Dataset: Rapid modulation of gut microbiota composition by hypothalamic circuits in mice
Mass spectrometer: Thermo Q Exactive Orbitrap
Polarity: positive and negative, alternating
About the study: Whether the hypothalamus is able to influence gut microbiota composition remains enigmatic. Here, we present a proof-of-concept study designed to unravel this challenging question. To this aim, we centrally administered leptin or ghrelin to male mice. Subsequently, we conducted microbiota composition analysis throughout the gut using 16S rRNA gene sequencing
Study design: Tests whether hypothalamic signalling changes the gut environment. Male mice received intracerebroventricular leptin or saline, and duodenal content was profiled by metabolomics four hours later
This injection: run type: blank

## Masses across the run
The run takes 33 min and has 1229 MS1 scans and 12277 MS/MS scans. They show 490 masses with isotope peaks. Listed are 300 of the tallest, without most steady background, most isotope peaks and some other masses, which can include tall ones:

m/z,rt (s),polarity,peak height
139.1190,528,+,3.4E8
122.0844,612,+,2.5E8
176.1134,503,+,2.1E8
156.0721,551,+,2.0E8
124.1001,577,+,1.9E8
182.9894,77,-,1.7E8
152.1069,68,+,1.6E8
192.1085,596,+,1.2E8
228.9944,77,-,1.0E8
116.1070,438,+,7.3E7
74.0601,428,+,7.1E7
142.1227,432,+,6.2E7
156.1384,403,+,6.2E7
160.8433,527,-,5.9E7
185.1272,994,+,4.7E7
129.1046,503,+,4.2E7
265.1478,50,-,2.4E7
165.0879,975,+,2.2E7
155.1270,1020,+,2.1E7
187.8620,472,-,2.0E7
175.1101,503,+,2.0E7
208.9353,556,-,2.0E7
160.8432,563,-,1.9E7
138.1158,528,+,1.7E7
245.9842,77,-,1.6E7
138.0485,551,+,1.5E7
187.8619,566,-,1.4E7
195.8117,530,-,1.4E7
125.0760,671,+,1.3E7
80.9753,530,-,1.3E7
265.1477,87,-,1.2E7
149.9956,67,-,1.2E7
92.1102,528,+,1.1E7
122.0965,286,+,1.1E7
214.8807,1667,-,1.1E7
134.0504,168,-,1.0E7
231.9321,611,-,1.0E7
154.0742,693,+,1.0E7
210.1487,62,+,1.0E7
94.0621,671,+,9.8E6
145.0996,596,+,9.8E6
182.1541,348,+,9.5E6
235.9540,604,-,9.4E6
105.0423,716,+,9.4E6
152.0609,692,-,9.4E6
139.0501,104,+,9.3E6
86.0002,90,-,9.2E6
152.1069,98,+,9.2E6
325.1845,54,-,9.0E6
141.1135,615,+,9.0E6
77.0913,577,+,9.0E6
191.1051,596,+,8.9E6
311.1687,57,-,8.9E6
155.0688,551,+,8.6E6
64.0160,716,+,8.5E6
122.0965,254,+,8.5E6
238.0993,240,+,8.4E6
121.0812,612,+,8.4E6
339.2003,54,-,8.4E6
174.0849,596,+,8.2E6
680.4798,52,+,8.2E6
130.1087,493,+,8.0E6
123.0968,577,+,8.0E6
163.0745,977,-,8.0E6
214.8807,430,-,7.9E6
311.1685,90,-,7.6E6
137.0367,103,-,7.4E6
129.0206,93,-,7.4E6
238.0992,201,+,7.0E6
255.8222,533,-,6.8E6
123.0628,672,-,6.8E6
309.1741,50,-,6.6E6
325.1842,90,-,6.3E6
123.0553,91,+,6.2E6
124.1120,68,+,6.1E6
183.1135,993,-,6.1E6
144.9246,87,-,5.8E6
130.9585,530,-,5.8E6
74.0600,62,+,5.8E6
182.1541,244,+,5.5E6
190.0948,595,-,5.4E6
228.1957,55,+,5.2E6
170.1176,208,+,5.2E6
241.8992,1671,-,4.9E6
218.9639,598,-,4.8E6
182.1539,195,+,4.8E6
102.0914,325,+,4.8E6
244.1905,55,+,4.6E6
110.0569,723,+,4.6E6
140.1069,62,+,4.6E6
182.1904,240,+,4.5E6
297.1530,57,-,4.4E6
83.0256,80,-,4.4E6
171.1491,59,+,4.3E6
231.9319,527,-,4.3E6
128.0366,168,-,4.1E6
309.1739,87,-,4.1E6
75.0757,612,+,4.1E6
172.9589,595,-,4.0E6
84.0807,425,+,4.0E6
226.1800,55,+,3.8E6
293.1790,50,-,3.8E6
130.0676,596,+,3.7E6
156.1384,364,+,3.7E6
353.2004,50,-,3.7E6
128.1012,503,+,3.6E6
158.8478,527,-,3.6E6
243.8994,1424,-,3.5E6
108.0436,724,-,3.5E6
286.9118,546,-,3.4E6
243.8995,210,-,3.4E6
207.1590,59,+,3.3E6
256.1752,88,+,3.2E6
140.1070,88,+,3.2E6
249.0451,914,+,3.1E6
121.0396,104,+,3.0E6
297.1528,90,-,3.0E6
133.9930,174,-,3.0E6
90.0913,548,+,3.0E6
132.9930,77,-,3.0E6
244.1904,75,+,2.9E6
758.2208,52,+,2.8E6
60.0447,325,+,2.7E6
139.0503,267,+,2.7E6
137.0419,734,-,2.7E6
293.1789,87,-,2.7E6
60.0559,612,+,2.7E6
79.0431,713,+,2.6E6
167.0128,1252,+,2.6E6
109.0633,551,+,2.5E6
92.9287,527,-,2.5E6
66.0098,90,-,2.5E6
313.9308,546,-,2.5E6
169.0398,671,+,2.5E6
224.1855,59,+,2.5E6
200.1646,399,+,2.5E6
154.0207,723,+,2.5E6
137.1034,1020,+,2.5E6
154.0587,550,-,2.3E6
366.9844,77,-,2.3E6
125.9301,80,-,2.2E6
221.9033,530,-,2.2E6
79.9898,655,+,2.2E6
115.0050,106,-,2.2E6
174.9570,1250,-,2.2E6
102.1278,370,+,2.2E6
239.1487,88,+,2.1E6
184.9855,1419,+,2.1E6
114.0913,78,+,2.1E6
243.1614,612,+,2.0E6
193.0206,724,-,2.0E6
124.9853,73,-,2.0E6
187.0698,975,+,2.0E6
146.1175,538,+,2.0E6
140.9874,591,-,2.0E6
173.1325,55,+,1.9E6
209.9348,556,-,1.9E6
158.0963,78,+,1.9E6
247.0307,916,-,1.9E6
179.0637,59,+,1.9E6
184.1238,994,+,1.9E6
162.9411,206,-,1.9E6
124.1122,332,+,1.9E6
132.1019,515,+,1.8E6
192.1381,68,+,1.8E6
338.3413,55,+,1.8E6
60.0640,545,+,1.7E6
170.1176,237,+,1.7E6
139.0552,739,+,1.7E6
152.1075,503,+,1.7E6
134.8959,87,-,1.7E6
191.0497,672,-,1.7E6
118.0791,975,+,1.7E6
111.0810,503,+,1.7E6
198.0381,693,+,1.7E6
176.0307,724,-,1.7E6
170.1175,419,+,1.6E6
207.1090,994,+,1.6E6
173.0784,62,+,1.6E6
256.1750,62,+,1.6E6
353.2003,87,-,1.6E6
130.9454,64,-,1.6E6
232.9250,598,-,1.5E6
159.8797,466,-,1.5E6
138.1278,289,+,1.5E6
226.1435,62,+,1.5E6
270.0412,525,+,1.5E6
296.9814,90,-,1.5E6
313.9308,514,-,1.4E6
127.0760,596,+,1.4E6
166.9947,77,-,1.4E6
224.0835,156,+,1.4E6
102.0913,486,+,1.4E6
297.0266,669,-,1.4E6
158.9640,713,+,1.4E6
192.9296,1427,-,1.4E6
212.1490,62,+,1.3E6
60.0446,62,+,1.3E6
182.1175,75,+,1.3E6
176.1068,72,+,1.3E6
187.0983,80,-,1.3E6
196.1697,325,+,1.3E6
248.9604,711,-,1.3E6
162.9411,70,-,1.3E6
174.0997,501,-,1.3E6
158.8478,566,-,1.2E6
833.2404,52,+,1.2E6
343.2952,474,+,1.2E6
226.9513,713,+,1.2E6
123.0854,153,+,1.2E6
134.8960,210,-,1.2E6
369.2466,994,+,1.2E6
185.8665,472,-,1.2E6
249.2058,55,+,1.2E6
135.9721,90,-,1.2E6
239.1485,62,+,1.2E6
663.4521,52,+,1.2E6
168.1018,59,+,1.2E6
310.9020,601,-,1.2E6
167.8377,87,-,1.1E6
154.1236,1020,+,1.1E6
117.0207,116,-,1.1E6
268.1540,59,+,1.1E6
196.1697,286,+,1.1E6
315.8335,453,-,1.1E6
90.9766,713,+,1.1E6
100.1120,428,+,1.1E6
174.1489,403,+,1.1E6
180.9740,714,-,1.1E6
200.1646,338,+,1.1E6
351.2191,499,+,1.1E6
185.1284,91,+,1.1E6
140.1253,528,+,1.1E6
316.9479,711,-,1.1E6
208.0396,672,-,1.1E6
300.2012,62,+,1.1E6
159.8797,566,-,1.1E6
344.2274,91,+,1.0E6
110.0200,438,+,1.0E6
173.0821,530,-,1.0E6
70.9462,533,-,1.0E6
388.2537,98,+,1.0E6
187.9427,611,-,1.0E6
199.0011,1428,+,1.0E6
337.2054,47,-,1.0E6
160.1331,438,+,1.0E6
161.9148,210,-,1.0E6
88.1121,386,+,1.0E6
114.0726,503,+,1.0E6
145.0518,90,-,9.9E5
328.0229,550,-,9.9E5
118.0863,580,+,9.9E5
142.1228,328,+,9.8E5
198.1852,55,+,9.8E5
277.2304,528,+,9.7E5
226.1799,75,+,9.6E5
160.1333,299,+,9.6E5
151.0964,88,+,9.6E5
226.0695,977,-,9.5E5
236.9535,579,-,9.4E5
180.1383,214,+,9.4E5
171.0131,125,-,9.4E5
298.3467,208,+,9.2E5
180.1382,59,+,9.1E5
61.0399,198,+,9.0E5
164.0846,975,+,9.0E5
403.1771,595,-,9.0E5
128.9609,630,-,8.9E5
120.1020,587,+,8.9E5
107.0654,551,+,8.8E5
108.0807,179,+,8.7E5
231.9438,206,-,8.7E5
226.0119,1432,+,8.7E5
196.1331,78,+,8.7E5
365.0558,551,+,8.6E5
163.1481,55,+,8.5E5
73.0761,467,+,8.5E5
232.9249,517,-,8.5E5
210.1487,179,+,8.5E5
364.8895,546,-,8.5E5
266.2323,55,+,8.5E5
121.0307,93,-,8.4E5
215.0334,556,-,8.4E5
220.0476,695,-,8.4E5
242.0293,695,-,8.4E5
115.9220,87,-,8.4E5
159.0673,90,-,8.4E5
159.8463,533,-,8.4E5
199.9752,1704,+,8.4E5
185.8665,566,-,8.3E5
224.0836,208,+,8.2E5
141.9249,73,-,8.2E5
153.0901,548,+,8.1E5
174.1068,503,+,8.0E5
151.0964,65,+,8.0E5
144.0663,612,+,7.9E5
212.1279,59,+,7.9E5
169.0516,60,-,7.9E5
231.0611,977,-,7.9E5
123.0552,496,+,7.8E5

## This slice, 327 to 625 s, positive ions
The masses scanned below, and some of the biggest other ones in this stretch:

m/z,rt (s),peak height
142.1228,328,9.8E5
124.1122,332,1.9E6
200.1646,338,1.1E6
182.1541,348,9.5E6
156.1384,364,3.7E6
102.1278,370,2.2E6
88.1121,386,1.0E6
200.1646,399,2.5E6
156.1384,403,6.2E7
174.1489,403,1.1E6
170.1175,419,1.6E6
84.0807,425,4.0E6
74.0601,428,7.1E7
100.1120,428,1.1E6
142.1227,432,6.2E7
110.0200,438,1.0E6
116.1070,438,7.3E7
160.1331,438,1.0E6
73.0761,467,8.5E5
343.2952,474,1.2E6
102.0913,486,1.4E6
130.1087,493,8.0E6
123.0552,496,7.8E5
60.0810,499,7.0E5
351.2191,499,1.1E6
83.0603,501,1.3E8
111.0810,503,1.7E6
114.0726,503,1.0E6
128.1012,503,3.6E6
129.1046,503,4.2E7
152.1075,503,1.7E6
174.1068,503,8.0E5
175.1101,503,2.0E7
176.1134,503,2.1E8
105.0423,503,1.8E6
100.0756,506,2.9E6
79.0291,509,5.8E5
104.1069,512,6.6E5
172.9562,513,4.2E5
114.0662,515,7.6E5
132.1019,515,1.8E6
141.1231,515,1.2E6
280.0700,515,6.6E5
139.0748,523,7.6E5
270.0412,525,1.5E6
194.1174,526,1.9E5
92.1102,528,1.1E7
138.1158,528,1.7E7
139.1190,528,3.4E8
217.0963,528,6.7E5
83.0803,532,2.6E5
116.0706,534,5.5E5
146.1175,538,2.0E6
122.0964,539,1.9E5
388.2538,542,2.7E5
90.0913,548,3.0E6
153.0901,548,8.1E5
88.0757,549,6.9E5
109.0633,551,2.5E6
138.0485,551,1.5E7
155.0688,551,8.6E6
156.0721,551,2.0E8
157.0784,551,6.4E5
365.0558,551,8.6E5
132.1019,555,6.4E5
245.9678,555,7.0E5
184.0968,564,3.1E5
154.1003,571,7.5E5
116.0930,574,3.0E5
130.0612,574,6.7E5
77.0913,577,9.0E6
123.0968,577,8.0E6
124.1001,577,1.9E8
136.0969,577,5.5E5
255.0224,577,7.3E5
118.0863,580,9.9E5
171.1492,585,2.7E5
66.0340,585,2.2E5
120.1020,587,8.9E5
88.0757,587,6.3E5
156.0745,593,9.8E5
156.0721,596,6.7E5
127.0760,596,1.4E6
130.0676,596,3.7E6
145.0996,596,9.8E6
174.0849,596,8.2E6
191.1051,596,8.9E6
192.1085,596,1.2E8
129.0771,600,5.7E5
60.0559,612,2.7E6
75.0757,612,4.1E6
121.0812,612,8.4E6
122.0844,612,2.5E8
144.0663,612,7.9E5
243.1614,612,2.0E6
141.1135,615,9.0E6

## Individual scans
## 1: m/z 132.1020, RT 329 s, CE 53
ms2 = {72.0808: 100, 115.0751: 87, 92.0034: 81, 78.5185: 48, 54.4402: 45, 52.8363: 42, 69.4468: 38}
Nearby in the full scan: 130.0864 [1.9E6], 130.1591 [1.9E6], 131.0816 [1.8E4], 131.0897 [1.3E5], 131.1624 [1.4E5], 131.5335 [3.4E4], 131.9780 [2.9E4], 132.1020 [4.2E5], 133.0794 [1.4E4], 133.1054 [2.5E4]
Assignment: Losses from the precursor: NH3 to 115.0751, C2H4O2 to 72.0808. Assigned product ions: 115.0751 C6H11O2+, 72.0808 C4H10N+. Ion formula C6H14NO2+; adduct and structure open. Some main peaks are unassigned, so the spectrum may be mixed.

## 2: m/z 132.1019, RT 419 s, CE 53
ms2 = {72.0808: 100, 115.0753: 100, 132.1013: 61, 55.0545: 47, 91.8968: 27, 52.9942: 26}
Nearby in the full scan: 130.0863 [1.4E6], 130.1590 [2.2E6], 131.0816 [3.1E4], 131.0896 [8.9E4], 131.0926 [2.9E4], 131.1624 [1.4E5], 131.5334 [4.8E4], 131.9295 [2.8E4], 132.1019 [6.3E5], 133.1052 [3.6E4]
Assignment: Assigned product ions: 115.0753 C6H11O2+, 72.0808 C4H10N+, 55.0545 C4H7+. Ion C6H14NO2+, likely [M+H]+ of C6H13NO2; structure open. Estimated probability 0.85.

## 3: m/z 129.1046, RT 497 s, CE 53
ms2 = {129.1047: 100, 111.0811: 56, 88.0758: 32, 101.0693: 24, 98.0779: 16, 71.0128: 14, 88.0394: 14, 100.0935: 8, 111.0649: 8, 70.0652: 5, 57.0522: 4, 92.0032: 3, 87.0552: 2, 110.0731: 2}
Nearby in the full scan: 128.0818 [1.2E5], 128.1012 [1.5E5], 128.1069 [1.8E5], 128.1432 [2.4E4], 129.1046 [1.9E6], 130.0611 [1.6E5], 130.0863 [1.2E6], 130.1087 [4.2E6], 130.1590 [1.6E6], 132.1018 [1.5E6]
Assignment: Formula: undetermined. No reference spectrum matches.

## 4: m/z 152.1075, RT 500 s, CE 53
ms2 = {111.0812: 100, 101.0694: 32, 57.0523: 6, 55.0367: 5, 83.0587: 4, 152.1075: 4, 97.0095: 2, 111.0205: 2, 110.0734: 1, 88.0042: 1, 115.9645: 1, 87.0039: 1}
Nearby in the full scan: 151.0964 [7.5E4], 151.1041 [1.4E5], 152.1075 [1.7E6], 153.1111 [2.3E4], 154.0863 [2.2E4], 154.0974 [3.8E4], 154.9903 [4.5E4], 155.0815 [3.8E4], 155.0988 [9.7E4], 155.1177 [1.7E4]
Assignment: Ion formula probably C9H14NO+. Estimated probability 0.79.

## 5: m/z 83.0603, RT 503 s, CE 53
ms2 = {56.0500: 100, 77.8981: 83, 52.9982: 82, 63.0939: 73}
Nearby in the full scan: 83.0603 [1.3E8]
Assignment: Losses from the precursor: HCN to 56.0500. Ion C4H7N2+, likely [M+H]+ of C4H6N2; structure open. Some main peaks are unassigned, so the spectrum may be mixed.

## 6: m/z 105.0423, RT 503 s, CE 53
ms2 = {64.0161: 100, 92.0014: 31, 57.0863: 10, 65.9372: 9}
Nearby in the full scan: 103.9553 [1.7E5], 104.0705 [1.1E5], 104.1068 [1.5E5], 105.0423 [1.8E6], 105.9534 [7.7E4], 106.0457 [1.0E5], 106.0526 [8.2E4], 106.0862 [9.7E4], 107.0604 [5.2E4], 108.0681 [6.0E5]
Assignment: Ion formula C4H6N2Na+; adduct and structure open. This ion alone may not settle the call. Estimated probability 0.98.

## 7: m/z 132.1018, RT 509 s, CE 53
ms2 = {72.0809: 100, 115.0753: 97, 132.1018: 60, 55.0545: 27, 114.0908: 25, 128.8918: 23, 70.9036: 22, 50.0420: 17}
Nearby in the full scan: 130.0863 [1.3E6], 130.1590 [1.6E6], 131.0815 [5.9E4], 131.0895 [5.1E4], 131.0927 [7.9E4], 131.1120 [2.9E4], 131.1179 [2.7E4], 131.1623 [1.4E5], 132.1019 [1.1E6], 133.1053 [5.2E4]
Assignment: Losses from the precursor: NH3 to 115.0753, H2O to 114.0908, C2H4O2 to 72.0809. Fragments: 115.0753 C6H11O2+, 114.0908 C6H12NO+, 72.0809 C4H10N+, 55.0545 C4H7+. Ion C6H14NO2+, likely [M+H]+ of C6H13NO2; structure open. Estimated probability 0.83.

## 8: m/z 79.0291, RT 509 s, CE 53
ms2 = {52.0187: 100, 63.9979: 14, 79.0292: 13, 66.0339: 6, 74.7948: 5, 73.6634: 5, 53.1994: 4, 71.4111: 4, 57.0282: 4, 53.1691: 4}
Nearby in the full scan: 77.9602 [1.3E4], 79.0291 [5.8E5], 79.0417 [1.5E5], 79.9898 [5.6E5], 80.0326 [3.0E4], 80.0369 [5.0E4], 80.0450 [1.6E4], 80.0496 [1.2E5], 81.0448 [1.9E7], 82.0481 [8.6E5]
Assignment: Losses from the precursor: HCN to 52.0187. Ion C4H3N2+, likely [M+H]+ of C4H2N2; structure open. Estimated probability 0.90.

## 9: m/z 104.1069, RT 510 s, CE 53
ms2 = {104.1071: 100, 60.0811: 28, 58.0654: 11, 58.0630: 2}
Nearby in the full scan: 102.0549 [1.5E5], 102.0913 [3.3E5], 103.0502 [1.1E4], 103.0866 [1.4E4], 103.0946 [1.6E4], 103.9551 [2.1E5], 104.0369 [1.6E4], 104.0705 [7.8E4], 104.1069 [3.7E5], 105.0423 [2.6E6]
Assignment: Losses from the precursor: C2H6O to 58.0654. Peaks explained: 60.0811 C3H10N+, 58.0654 C3H8N+. Tentatively Choline, C[N+](C)(C)CCO or a related isomer (C5H14NO, [M]+). Estimated probability 0.66.
Chance of each structure: Choline, C[N+](C)(C)CCO as [M]+ 0.39; 1-(trimethylazaniumyl)ethanolate, CC([O-])[N+](C)(C)C as [M+H]+ 0.03; not listed 0.58

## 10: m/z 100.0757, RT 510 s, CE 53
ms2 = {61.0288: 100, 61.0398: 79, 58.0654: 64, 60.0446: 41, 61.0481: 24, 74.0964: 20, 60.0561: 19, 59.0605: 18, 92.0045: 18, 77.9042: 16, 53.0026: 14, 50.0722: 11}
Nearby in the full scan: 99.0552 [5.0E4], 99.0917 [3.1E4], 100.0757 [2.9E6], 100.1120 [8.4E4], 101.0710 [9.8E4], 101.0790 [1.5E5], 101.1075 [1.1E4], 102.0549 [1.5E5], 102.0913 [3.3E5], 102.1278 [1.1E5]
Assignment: Losses from the precursor: C2H2O to 58.0654. Assigned product ions: 60.0446 C2H6NO+, 58.0654 C3H8N+. Ion formula probably C5H10NO+. Some main peaks are unassigned, so the spectrum may be mixed.

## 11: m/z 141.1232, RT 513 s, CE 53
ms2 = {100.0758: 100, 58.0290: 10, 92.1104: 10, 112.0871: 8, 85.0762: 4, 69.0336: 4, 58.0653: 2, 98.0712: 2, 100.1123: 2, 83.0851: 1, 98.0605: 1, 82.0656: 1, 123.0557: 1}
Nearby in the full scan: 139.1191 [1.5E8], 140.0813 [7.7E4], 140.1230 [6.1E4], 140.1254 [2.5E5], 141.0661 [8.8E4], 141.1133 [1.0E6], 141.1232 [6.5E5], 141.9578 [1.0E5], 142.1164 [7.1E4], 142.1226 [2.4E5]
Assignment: Formula: undetermined. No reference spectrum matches. The spectrum may be mixed.

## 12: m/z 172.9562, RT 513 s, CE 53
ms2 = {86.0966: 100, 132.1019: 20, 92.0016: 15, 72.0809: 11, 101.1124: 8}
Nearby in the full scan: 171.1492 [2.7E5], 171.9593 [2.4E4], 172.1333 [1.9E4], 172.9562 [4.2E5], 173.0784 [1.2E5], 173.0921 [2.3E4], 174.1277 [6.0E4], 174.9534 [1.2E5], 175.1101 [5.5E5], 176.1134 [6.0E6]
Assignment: Formula: undetermined. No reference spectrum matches.

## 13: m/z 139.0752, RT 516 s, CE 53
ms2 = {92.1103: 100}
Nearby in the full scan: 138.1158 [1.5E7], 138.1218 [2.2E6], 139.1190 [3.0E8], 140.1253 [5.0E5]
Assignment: Ion formula probably C8H11O2+. This ion alone may not settle the call. Some main peaks are unassigned, so the spectrum may be mixed. The spectrum may be mixed.

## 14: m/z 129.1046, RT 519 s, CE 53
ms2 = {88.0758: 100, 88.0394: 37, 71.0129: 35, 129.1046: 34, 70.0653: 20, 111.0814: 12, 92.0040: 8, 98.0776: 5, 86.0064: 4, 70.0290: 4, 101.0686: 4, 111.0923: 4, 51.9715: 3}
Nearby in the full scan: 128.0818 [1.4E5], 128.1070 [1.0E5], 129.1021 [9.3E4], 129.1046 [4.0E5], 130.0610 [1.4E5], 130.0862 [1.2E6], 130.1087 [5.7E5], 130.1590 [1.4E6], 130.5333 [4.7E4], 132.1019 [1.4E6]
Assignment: Formula: undetermined. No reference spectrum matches.

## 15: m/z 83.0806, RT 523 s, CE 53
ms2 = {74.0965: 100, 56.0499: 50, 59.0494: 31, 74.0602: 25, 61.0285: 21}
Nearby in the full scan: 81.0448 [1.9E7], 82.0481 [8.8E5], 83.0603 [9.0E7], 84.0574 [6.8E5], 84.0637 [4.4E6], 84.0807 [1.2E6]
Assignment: Formula: undetermined. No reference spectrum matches. The spectrum may be mixed.

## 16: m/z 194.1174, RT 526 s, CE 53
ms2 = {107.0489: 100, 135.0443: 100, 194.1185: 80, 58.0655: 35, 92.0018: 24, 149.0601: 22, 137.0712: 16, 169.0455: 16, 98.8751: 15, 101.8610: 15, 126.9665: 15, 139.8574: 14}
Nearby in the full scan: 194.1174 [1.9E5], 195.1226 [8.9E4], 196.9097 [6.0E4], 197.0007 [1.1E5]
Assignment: Losses from the precursor: C2H7N to 149.0601, C3H9N to 135.0443. Formula: undetermined. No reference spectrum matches.

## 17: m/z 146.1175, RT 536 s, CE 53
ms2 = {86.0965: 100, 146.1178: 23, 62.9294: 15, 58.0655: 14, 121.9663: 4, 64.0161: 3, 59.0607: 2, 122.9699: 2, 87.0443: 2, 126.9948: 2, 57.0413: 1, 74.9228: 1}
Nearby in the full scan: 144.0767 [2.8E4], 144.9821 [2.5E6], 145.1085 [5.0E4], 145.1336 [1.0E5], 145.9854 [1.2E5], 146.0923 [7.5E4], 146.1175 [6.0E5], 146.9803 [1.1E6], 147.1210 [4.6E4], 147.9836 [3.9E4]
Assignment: Assigned ions: 86.0965 C5H12N+, 58.0655 C3H8N+. Ion formula C7H16NO2+; adduct and structure open. Estimated probability 1.00.

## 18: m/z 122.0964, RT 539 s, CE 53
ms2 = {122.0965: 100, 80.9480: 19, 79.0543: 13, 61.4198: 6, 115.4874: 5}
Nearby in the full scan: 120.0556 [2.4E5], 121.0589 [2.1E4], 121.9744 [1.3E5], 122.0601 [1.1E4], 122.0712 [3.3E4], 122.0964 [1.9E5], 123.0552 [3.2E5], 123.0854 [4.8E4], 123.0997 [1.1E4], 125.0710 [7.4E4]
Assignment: Ion formula C8H12N+; adduct and structure open. A better scan would help confirm this.

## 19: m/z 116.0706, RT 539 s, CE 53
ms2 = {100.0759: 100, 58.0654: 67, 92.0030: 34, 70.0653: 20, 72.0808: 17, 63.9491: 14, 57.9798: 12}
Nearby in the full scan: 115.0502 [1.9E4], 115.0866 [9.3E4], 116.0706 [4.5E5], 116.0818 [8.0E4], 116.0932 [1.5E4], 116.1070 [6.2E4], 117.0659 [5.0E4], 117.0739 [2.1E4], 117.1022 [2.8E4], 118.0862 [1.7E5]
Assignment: Losses from the precursor: CO2 to 72.0808, CH2O2 to 70.0653. Assigned product ions: 70.0653 C4H8N+, 58.0654 C3H8N+. Ion formula C5H10NO2+; adduct and structure open.

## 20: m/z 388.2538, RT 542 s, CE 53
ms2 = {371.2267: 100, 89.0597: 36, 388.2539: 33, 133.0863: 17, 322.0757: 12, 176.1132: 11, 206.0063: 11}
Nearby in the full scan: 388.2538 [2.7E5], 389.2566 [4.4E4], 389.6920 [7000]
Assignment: Assigned ions: 133.0863 C6H13O3+, 89.0597 C4H9O2+. Ion formula C16H38NO9+; adduct and structure open.

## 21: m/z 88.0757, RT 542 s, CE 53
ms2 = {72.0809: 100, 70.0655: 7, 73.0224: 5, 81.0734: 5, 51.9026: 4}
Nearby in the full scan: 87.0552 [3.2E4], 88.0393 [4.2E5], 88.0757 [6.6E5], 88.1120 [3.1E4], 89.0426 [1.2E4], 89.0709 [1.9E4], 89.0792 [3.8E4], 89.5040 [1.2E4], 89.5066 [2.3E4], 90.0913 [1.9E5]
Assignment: Ion formula C4H10NO+; adduct and structure open.

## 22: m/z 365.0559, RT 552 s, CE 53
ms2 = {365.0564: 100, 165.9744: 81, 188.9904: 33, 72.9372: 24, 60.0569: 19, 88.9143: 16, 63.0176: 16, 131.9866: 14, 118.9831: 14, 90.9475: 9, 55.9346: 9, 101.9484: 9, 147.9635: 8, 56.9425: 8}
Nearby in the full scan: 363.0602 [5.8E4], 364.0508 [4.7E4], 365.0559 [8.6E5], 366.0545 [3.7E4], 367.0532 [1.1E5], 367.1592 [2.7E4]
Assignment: Likely inorganic or metal-containing ion. Estimated probability 0.80.

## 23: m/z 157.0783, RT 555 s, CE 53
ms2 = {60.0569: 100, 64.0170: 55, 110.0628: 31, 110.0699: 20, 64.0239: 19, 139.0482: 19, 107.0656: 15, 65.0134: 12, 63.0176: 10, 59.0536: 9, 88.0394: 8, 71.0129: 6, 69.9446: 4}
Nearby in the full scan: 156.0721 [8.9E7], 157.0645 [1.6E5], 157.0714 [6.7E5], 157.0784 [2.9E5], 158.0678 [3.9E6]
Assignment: Formula: undetermined. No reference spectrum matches. The spectrum may be mixed.

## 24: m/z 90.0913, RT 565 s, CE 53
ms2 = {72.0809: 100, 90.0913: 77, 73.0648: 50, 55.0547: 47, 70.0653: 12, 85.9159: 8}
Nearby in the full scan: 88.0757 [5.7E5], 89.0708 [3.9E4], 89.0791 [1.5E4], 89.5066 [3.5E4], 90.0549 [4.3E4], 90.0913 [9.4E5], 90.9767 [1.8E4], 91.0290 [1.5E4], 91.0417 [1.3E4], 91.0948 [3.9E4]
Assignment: Ion formula C4H12NO+; adduct and structure open. Estimated probability 1.00.
Chance of each structure for C4H11NO [M+H]+: 4-Amino-1-butanol, NCCCCO 0.12; not listed 0.88

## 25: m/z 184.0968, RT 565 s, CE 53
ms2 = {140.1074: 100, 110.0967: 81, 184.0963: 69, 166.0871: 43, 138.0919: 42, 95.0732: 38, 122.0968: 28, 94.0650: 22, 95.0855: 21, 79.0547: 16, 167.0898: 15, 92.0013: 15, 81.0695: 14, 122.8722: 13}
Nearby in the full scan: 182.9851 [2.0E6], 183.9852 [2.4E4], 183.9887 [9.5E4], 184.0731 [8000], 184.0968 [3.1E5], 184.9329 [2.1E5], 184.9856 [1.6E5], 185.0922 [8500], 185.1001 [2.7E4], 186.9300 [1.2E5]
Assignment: Peaks explained: 166.0871 C9H12NO2+, 140.1074 C8H14NO+, 138.0919 C8H12NO+, 110.0967 C7H12N+. Ion formula C9H14NO3+; adduct and structure open. Estimated probability 1.00.

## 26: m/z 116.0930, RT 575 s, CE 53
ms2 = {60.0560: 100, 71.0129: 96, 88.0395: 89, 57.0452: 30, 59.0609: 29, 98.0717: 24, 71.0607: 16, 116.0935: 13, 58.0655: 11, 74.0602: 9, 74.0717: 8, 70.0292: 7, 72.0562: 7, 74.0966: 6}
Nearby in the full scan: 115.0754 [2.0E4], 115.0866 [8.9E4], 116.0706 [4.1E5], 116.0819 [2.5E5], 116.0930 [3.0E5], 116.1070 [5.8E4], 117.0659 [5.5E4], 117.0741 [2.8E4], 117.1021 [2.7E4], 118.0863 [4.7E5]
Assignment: Assigned ions: 59.0609 C2H7N2+, 57.0452 C2H5N2+. Ion formula probably C3H10N5+. The spectrum may be mixed.

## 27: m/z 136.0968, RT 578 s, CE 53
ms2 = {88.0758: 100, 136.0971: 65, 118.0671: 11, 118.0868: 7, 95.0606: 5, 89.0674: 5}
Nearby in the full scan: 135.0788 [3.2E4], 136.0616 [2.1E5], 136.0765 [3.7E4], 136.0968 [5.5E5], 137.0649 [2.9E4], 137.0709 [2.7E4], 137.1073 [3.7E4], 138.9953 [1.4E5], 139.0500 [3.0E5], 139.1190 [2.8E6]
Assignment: Assigned ions: 118.0868 C5H12NO2+, 88.0758 C4H10NO+. Ion C5H14NO3+, likely [M+H]+ of C5H13NO3; structure open. Estimated probability 0.71.
Chance of each structure for C5H13NO3 [M+H]+: 2-[2-hydroxyethyl(hydroxymethyl)amino]ethanol, OCCN(CO)CCO 0.06; 2-hydroxy-N-(2-hydroxyethyl)-N-methylethanamine oxide, C[N+]([O-])(CCO)CCO (in silico) 0.04; not listed 0.90

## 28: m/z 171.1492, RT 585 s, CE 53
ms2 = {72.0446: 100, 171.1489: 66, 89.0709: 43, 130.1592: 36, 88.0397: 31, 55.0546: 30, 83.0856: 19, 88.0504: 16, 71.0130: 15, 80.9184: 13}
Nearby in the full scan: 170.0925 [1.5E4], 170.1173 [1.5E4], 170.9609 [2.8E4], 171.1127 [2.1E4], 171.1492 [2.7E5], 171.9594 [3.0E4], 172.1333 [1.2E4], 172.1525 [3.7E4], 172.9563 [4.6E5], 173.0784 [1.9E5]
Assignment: Assigned ions: 89.0709 C3H9N2O+, 83.0856 C6H11+, 72.0446 C3H6NO+, 55.0546 C4H7+. Ion C9H19N2O+, likely [M+H]+ of C9H18N2O; structure open. Estimated probability 0.94.
Chance of each structure for C9H18N2O [M+H]+: 3-Cyclohexyl-1,1-dimethylurea, CN(C)C(=O)NC1CCCCC1 0.25; not listed 0.75

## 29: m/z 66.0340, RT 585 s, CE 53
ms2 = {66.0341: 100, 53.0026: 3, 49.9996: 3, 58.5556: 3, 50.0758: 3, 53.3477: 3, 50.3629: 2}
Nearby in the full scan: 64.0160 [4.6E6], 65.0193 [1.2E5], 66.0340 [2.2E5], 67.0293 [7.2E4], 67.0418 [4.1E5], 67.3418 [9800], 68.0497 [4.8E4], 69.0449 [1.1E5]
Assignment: Ion formula probably C4H4N+. This ion alone may not settle the call.

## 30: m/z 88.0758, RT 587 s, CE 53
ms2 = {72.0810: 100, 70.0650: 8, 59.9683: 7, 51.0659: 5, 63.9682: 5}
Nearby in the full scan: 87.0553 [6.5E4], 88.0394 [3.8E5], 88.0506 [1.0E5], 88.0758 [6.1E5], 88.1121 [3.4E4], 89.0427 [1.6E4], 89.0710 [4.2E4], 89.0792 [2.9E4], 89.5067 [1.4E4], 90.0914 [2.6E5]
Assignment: Ion formula C4H10NO+; adduct and structure open.

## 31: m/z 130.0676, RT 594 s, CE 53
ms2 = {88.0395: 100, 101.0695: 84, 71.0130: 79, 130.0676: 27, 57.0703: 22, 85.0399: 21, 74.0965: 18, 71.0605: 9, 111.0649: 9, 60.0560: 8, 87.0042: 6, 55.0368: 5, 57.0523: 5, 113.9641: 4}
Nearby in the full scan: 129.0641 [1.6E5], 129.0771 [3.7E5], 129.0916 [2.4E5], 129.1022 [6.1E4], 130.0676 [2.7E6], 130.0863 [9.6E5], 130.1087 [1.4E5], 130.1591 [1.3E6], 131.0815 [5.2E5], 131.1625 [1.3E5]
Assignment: Formula: undetermined. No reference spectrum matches. The spectrum may be mixed.

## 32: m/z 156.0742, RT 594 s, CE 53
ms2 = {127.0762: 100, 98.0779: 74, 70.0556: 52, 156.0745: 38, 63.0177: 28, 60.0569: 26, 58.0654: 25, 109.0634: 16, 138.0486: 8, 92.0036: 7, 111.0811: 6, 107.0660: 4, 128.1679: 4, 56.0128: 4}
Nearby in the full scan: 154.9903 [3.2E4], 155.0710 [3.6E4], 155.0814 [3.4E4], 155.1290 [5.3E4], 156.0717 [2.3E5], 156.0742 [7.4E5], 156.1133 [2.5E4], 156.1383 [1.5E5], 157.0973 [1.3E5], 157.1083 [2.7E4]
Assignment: Formula: undetermined. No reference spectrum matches.

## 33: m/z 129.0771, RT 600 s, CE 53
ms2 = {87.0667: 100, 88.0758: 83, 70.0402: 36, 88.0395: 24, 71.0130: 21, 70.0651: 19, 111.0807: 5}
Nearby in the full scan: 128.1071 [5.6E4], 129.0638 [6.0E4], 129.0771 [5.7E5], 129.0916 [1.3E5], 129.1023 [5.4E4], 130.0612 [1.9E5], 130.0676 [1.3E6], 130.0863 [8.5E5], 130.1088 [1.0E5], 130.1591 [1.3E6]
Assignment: Losses from the precursor: C2H2O to 87.0667. Ion C4H9N4O+, likely [M+H]+ of C4H8N4O; structure open.

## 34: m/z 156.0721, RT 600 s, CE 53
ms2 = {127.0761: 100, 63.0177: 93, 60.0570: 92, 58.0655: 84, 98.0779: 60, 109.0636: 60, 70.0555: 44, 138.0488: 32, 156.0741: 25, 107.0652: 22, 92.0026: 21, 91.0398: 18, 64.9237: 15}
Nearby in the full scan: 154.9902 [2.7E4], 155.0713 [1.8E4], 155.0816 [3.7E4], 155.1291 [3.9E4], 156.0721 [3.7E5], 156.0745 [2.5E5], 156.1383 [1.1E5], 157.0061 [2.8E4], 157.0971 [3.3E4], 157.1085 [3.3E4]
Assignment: Formula: undetermined. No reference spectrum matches. The spectrum may be mixed.

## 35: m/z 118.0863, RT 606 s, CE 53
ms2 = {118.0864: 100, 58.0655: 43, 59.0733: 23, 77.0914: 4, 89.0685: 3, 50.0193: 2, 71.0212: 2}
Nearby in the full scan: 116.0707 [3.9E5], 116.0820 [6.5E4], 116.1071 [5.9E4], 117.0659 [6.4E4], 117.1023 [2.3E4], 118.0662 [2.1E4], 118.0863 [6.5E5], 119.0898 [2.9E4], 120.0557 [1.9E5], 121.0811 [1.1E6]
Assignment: Ion formula C5H12NO2+; adduct and structure open. Estimated probability 0.99.

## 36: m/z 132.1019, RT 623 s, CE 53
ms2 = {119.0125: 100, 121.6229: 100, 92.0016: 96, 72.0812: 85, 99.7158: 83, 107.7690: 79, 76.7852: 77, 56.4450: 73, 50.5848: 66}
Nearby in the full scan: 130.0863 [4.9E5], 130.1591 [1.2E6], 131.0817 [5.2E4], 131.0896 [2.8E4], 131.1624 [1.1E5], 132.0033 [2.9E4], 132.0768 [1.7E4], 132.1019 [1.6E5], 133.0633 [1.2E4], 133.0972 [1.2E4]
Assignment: Losses from the precursor: C2H4O2 to 72.0812. Ion formula probably C6H14NO2+. Some main peaks are unassigned, so the spectrum may be mixed.

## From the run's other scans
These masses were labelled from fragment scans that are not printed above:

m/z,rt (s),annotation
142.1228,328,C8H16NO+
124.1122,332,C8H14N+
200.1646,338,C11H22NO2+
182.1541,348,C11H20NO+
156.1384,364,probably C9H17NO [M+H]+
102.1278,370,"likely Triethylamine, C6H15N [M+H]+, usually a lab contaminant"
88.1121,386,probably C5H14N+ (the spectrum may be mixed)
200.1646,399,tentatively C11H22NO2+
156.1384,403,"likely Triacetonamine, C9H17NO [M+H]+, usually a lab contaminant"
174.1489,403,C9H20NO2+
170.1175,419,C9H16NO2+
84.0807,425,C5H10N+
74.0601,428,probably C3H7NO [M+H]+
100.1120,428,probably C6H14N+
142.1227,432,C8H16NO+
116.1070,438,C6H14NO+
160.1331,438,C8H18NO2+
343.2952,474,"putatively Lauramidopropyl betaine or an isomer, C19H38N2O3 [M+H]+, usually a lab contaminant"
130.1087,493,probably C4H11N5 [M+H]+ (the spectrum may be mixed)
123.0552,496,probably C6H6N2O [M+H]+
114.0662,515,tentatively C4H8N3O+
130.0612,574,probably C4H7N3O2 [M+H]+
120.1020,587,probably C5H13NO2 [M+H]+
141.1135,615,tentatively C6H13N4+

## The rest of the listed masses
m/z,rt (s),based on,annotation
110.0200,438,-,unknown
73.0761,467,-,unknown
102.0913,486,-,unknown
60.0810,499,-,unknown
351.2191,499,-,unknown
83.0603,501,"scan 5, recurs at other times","probably C4H6N2 [M+H]+ (the spectrum may be mixed) (perhaps background, or a peak's tail)"
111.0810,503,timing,probably an in-source fragment of the molecule that gives 152.1075 (tentatively C9H14NO+)
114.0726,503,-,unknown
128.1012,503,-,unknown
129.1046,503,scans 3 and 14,unknown
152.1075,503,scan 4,tentatively C9H14NO+
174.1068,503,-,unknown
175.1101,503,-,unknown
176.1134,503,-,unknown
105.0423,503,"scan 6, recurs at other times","probably C4H6N2Na+ (perhaps background, or a peak's tail)"
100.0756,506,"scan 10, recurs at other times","tentatively C5H10NO+ (the spectrum may be mixed) (perhaps background, or a peak's tail)"
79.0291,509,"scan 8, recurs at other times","probably C4H2N2 [M+H]+ (perhaps background, or a peak's tail)"
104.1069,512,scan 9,"tentatively Choline or an isomer, C5H14NO [M]+"
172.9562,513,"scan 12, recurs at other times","unknown (perhaps background, or a peak's tail)"
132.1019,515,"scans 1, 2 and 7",probably C6H13NO2 [M+H]+
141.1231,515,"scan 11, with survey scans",probably an isotope peak of 139.1190
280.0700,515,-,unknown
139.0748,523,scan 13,tentatively C8H11O2+ (the spectrum may be mixed)
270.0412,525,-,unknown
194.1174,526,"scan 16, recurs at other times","unknown (perhaps background, or a peak's tail)"
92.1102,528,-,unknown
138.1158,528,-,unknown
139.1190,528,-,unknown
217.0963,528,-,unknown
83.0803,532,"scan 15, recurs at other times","unknown (perhaps background, or a peak's tail)"
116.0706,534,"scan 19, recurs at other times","probably C5H10NO2+ (perhaps background, or a peak's tail)"
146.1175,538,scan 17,C7H16NO2+
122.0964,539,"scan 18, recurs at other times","probably C8H12N+ (perhaps background, or a peak's tail)"
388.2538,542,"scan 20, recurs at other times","probably C16H38NO9+ (perhaps background, or a peak's tail)"
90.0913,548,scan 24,C4H12NO+
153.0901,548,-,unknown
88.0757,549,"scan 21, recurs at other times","probably C4H10NO+ (perhaps background, or a peak's tail)"
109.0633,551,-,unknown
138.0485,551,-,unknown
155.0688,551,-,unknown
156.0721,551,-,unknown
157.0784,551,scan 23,unknown
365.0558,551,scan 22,probably an inorganic or metal-containing ion
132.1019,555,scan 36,tentatively C6H14NO2+ (the spectrum may be mixed)
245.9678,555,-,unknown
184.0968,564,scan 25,C9H14NO3+
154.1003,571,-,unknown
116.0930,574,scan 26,tentatively C3H10N5+ (the spectrum may be mixed)
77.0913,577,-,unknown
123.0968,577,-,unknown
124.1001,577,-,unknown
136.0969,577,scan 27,probably C5H13NO3 [M+H]+
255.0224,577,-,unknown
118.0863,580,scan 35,C5H12NO2+
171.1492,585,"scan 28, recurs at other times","probably C9H18N2O [M+H]+ (perhaps background, or a peak's tail)"
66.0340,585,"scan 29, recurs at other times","tentatively C4H4N+ (perhaps background, or a peak's tail)"
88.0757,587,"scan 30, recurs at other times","probably C4H10NO+ (perhaps background, or a peak's tail)"
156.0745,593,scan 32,unknown
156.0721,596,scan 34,unknown
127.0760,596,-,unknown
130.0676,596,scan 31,unknown
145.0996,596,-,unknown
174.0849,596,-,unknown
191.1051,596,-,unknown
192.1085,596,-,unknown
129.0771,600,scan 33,probably C4H8N4O [M+H]+
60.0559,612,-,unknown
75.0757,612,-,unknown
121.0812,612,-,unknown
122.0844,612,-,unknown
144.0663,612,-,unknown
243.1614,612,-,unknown